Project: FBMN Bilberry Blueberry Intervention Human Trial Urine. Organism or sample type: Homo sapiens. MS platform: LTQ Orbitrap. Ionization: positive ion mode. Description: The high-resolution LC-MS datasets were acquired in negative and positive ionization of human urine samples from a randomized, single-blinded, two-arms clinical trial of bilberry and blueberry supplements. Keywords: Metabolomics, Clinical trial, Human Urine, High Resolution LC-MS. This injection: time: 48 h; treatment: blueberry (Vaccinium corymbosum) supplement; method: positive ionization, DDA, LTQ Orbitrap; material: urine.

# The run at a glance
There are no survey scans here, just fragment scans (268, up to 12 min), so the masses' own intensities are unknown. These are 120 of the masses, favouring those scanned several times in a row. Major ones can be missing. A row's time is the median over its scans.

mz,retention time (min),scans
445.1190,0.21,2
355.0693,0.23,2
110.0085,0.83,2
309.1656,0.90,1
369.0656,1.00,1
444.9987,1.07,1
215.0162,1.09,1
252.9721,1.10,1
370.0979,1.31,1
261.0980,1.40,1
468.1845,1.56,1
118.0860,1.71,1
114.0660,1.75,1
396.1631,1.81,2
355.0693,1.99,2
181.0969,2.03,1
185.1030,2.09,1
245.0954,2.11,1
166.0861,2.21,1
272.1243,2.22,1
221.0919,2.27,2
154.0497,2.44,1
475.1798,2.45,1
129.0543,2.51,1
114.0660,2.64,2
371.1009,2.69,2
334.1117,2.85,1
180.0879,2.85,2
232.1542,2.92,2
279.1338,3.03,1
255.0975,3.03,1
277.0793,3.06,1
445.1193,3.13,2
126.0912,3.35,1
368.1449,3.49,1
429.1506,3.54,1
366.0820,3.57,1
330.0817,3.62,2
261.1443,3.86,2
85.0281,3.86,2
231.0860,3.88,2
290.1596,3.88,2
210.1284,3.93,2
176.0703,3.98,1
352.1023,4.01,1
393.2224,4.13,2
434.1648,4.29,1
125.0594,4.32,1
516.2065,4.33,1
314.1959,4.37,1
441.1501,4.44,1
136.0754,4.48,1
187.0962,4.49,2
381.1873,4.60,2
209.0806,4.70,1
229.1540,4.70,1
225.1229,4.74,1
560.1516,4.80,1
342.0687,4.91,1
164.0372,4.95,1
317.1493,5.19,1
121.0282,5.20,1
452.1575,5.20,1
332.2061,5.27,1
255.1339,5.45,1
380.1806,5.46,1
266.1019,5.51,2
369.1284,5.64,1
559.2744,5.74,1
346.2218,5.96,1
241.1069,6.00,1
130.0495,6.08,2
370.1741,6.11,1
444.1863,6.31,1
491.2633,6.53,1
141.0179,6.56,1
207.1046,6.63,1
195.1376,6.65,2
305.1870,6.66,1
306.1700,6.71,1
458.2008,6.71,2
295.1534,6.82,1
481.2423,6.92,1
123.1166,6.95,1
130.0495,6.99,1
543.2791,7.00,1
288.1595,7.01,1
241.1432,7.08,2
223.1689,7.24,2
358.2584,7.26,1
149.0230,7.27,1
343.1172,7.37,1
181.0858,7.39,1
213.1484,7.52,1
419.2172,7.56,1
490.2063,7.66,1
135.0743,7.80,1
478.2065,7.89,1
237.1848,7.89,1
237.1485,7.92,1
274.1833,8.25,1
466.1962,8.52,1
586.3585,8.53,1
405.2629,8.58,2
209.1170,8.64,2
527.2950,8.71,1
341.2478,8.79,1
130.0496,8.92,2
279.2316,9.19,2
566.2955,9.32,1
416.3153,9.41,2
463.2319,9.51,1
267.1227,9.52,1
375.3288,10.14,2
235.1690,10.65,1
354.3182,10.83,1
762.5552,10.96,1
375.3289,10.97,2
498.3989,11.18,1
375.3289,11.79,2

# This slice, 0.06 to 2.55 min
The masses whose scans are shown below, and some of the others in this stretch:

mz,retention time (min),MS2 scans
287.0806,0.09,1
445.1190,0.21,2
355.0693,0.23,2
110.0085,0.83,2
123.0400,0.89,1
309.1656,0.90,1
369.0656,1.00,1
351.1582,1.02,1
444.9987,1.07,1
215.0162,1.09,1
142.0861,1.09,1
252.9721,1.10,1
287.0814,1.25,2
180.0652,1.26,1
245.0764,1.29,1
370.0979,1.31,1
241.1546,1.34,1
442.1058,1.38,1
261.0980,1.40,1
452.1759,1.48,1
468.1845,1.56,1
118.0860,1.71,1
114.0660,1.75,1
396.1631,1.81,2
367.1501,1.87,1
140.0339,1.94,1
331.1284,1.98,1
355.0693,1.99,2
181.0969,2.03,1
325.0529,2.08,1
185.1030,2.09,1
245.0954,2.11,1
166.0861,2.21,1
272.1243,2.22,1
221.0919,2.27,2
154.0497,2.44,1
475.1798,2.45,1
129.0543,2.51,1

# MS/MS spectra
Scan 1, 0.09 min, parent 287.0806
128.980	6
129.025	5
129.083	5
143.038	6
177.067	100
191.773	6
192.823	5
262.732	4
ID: Ion formula probably C9H21O6P2+. A better scan would help confirm this. (p = 0.72).
Peak formulas, by exact mass:
177.067 = C7H14O3P+
Possible structures for C9H20O6P2 [M+H]+ (probability):
CCC1(COP(C)(=O)OC)COP(C)(=O)OC1 24%
other 76%

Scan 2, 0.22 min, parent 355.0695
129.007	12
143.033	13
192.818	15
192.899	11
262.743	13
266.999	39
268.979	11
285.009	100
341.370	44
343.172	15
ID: Likely siloxane background ion. A better scan would help confirm this. (p = 0.93)

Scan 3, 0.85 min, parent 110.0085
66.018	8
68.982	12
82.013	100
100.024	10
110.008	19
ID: Reads as magnesium adduct ion (MgC3H4NO2+). (p = 0.71)

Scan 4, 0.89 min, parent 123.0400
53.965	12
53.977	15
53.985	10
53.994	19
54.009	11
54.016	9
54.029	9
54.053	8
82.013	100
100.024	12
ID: Ion formula probably C2H7N2O4+.

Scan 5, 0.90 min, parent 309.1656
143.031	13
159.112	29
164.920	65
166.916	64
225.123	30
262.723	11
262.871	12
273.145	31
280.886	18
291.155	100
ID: Ion formula probably C12H25N2O7+. A better scan would help confirm this.

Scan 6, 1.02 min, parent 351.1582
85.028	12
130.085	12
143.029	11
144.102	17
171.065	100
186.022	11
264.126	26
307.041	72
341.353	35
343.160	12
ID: No annotation.

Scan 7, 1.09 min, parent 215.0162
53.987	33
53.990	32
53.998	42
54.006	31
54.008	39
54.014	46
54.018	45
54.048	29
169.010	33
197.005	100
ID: Ion C6H8NaO7+, likely [M+Na]+ of C6H8O7; structure open. Much of the strong signal is not assigned to this ion.

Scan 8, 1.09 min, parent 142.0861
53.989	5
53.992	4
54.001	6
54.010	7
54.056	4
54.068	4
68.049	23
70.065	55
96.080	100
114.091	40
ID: The ion is C7H12NO2+. (p = 1.00).
Peak formulas, by exact mass:
114.091 = C6H12NO+
96.080 = C6H10N+
70.065 = C4H8N+
68.049 = C4H6N+
Possible structures for C7H11NO2 [M+H]+ (probability):
CC1OC(=O)C2CCCN12 25%
other 75%

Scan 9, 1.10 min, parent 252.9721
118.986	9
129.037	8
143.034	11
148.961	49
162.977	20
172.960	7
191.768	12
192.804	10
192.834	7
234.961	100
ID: Ion formula probably C6H7KNaO7+. Another ion of the same compound would help confirm this. (p = 0.90).
Peak formulas, by exact mass:
234.961 = C6H5KNaO6+
172.960 = C5H3KNaO3+
162.977 = C4H5KNaO3+
148.961 = C3H3KNaO3+

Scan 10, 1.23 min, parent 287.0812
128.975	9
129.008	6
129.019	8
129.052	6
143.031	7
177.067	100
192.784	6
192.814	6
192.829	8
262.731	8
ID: Ion formula probably C9H21O6P2+. A better scan would help confirm this. (p = 0.71).
Peak formulas, by exact mass:
177.067 = C7H14O3P+
Possible structures for C9H20O6P2 [M+H]+ (probability):
CCC1(COP(C)(=O)OC)COP(C)(=O)OC1 29%
other 71%

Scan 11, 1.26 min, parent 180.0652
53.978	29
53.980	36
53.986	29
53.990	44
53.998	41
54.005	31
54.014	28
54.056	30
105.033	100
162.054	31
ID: [M+H]+ of C9H9NO3; a weak lead is Hippuric acid, O=C(O)CNC(=O)c1ccccc1 or something close to it. Much of the strong signal is not assigned to this ion.

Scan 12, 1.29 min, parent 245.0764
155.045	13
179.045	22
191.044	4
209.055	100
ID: [M+H]+, C9H12N2O6, O=c1[nH]cc(C2OC(CO)C(O)C2O)c(=O)[nH]1, Pseudouridine [level 2] No standard was run, so an isomer is possible.
Peak formulas, by exact mass:
209.055 = C9H9N2O4+
191.044 = C9H7N2O3+
179.045 = C8H7N2O3+
155.045 = C6H7N2O3+

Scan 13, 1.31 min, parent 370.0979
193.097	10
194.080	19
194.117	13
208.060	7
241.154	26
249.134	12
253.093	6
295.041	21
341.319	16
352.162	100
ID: Ion formula probably C12H20NO12+. Another ion of the same compound would help confirm this. Much of the strong signal is not assigned to this ion.

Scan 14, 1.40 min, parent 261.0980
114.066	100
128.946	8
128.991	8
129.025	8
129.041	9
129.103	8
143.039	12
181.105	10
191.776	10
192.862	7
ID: Ion formula probably C12H13N4O3+. (p = 0.52).
Peak formulas, by exact mass:
114.066 = C4H8N3O+

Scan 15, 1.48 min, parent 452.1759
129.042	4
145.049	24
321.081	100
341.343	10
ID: Ion formula probably C18H30NO12+. (p = 0.54).
Peak formulas, by exact mass:
321.081 = C12H17O10+
145.049 = C6H9O4+

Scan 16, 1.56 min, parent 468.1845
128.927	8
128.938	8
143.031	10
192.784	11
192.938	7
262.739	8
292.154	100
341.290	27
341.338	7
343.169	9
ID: Ion formula probably C22H30NO10+. A better scan would help confirm this. (p = 0.77).
Peak formulas, by exact mass:
292.154 = C16H22NO4+

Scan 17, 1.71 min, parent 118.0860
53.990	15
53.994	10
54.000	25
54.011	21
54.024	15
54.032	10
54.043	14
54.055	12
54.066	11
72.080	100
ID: The ion is C5H12NO2+.

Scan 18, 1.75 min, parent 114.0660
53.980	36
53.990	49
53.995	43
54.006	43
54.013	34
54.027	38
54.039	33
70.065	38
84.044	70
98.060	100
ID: The ion is C4H8N3O+. A better scan would help confirm this. Much of the strong signal is not assigned to this ion.

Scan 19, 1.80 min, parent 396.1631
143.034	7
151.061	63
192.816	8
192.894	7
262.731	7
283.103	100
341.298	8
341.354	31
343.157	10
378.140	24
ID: Not annotated.

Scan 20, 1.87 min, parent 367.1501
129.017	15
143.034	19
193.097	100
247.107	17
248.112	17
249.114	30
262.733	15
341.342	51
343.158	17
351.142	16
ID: The ion is C17H23N2O7+. A better scan would help confirm this.

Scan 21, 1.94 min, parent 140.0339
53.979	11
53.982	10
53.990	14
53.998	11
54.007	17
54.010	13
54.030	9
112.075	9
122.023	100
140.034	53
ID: Ion C6H6NO3+, likely [M+H]+ of C6H5NO3; structure open. (p = 0.81).
Peak formulas, by exact mass:
140.034 = C6H6NO3+ (precursor)
122.023 = C6H4NO2+
53.998 = C2NO+

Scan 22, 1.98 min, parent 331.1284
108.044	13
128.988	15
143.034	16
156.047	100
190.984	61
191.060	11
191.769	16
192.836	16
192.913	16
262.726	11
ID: No confident match or formula.

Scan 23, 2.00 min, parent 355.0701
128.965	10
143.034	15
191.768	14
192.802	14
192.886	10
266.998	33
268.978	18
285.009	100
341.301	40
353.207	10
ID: Likely siloxane background ion. A better scan would help confirm this. (p = 0.93)

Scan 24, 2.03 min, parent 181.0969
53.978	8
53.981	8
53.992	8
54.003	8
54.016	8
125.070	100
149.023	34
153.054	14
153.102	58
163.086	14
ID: The ion is C9H13N2O2+. (p = 0.99).
Peak formulas, by exact mass:
163.086 = C9H11N2O+
153.102 = C8H13N2O+
125.070 = C6H9N2O+

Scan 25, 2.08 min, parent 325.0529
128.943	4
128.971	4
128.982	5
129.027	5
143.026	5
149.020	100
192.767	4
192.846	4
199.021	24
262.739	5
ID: Ion C12H14NaO9+, likely [M+Na]+ of C12H14O9; structure open. (p = 0.74).
Peak formulas, by exact mass:
199.021 = C6H8NaO6+
149.020 = C6H6NaO3+
128.982 = C4HO5+

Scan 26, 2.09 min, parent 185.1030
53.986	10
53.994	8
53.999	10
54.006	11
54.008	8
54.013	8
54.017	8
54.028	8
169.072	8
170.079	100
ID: Ion formula probably C7H13N4O2+. (p = 0.62).
Peak formulas, by exact mass:
170.079 = C6H10N4O2+•
169.072 = C6H9N4O2+

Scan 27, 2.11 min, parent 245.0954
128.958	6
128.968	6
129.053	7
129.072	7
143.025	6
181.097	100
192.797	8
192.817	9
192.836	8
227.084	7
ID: Ion C10H17N2O3S+, likely [M+H]+ of C10H16N2O3S; structure open. (p = 0.85). Likely class: Carboxylic acids and derivatives.
Peak formulas, by exact mass:
227.084 = C10H15N2O2S+
181.097 = C9H13N2O2+
Possible structures for C10H16N2O3S [M+H]+ (probability):
Cyclo(L-Pro-OMet), C[S+]([O-])CCC1NC(=O)C2CCCN2C1=O 11%
other 89%

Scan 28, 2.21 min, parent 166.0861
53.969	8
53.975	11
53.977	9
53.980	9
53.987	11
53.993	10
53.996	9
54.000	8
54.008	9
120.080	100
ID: Ion C9H12NO2+, likely [M+H]+ of C9H11NO2; structure open. (p = 0.93).
Peak formulas, by exact mass:
120.080 = C8H10N+

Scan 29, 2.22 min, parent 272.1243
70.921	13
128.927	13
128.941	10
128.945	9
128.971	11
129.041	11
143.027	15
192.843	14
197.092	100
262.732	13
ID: Ion formula probably C11H18N3O5+. (p = 0.57).
Peak formulas, by exact mass:
197.092 = C9H13N2O3+

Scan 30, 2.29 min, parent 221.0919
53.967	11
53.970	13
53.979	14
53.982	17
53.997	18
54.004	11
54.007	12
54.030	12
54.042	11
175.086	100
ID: [M+H]+ of C11H12N2O3; a weak lead is 5-hydroxy-l-tryptophan, NC(Cc1c[nH]c2ccc(O)cc12)C(=O)O or something close to it.

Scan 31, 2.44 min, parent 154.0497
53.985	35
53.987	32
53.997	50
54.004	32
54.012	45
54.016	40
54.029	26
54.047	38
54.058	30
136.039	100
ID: The ion is C7H8NO3+. Much of the strong signal is not assigned to this ion.

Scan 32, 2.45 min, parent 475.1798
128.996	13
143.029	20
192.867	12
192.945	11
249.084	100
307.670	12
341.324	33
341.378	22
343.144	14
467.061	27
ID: Ion formula probably C20H28N4NaO8+. Another ion of the same compound would help confirm this.

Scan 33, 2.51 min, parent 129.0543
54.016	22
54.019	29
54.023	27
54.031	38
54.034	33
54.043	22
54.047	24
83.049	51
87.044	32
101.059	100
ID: The ion is C6H9O3+. Much of the strong signal is not assigned to this ion.

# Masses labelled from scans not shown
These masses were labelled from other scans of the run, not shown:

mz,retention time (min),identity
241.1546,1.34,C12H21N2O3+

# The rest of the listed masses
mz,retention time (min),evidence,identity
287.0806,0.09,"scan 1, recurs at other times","tentatively C9H21O6P2+ (perhaps background, or a peak's tail)"
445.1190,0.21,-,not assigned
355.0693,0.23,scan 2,probably a siloxane background ion
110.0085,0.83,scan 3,probably a magnesium adduct ion
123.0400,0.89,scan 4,tentatively C2H7N2O4+
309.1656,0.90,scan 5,tentatively C12H25N2O7+
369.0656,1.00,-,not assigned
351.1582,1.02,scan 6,not assigned
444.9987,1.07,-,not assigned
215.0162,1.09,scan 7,probably C6H8O7 [M+Na]+ (the spectrum may be mixed)
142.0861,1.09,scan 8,C7H12NO2+
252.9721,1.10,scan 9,tentatively C6H7KNaO7+
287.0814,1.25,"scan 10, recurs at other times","tentatively C9H21O6P2+ (perhaps background, or a peak's tail)"
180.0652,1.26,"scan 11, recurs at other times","tentatively Hippuric acid or an isomer, C9H9NO3 [M+H]+ (the spectrum may be mixed) (perhaps background, or a peak's tail)"
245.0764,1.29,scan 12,"putatively Pseudouridine, C9H12N2O6 [M+H]+"
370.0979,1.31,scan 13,tentatively C12H20NO12+ (the spectrum may be mixed)
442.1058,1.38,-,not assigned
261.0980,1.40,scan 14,tentatively C12H13N4O3+
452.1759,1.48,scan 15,tentatively C18H30NO12+
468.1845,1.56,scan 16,tentatively C22H30NO10+
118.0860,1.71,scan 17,probably C5H12NO2+
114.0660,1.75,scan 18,probably C4H8N3O+ (the spectrum may be mixed)
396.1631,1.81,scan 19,not assigned
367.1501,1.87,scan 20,probably C17H23N2O7+
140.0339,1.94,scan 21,probably C6H5NO3 [M+H]+
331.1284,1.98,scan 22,not assigned
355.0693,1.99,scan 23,probably a siloxane background ion
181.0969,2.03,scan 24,C9H13N2O2+
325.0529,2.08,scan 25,probably C12H14O9 [M+Na]+
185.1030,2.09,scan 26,tentatively C7H13N4O2+
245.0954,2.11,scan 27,probably C10H16N2O3S [M+H]+
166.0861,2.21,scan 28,probably C9H11NO2 [M+H]+
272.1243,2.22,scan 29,tentatively C11H18N3O5+
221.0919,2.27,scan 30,"tentatively 5-hydroxy-l-tryptophan or an isomer, C11H12N2O3 [M+H]+"
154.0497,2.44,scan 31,probably C7H8NO3+ (the spectrum may be mixed)
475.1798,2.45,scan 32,tentatively C20H28N4NaO8+
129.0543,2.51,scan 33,probably C6H9O3+ (the spectrum may be mixed)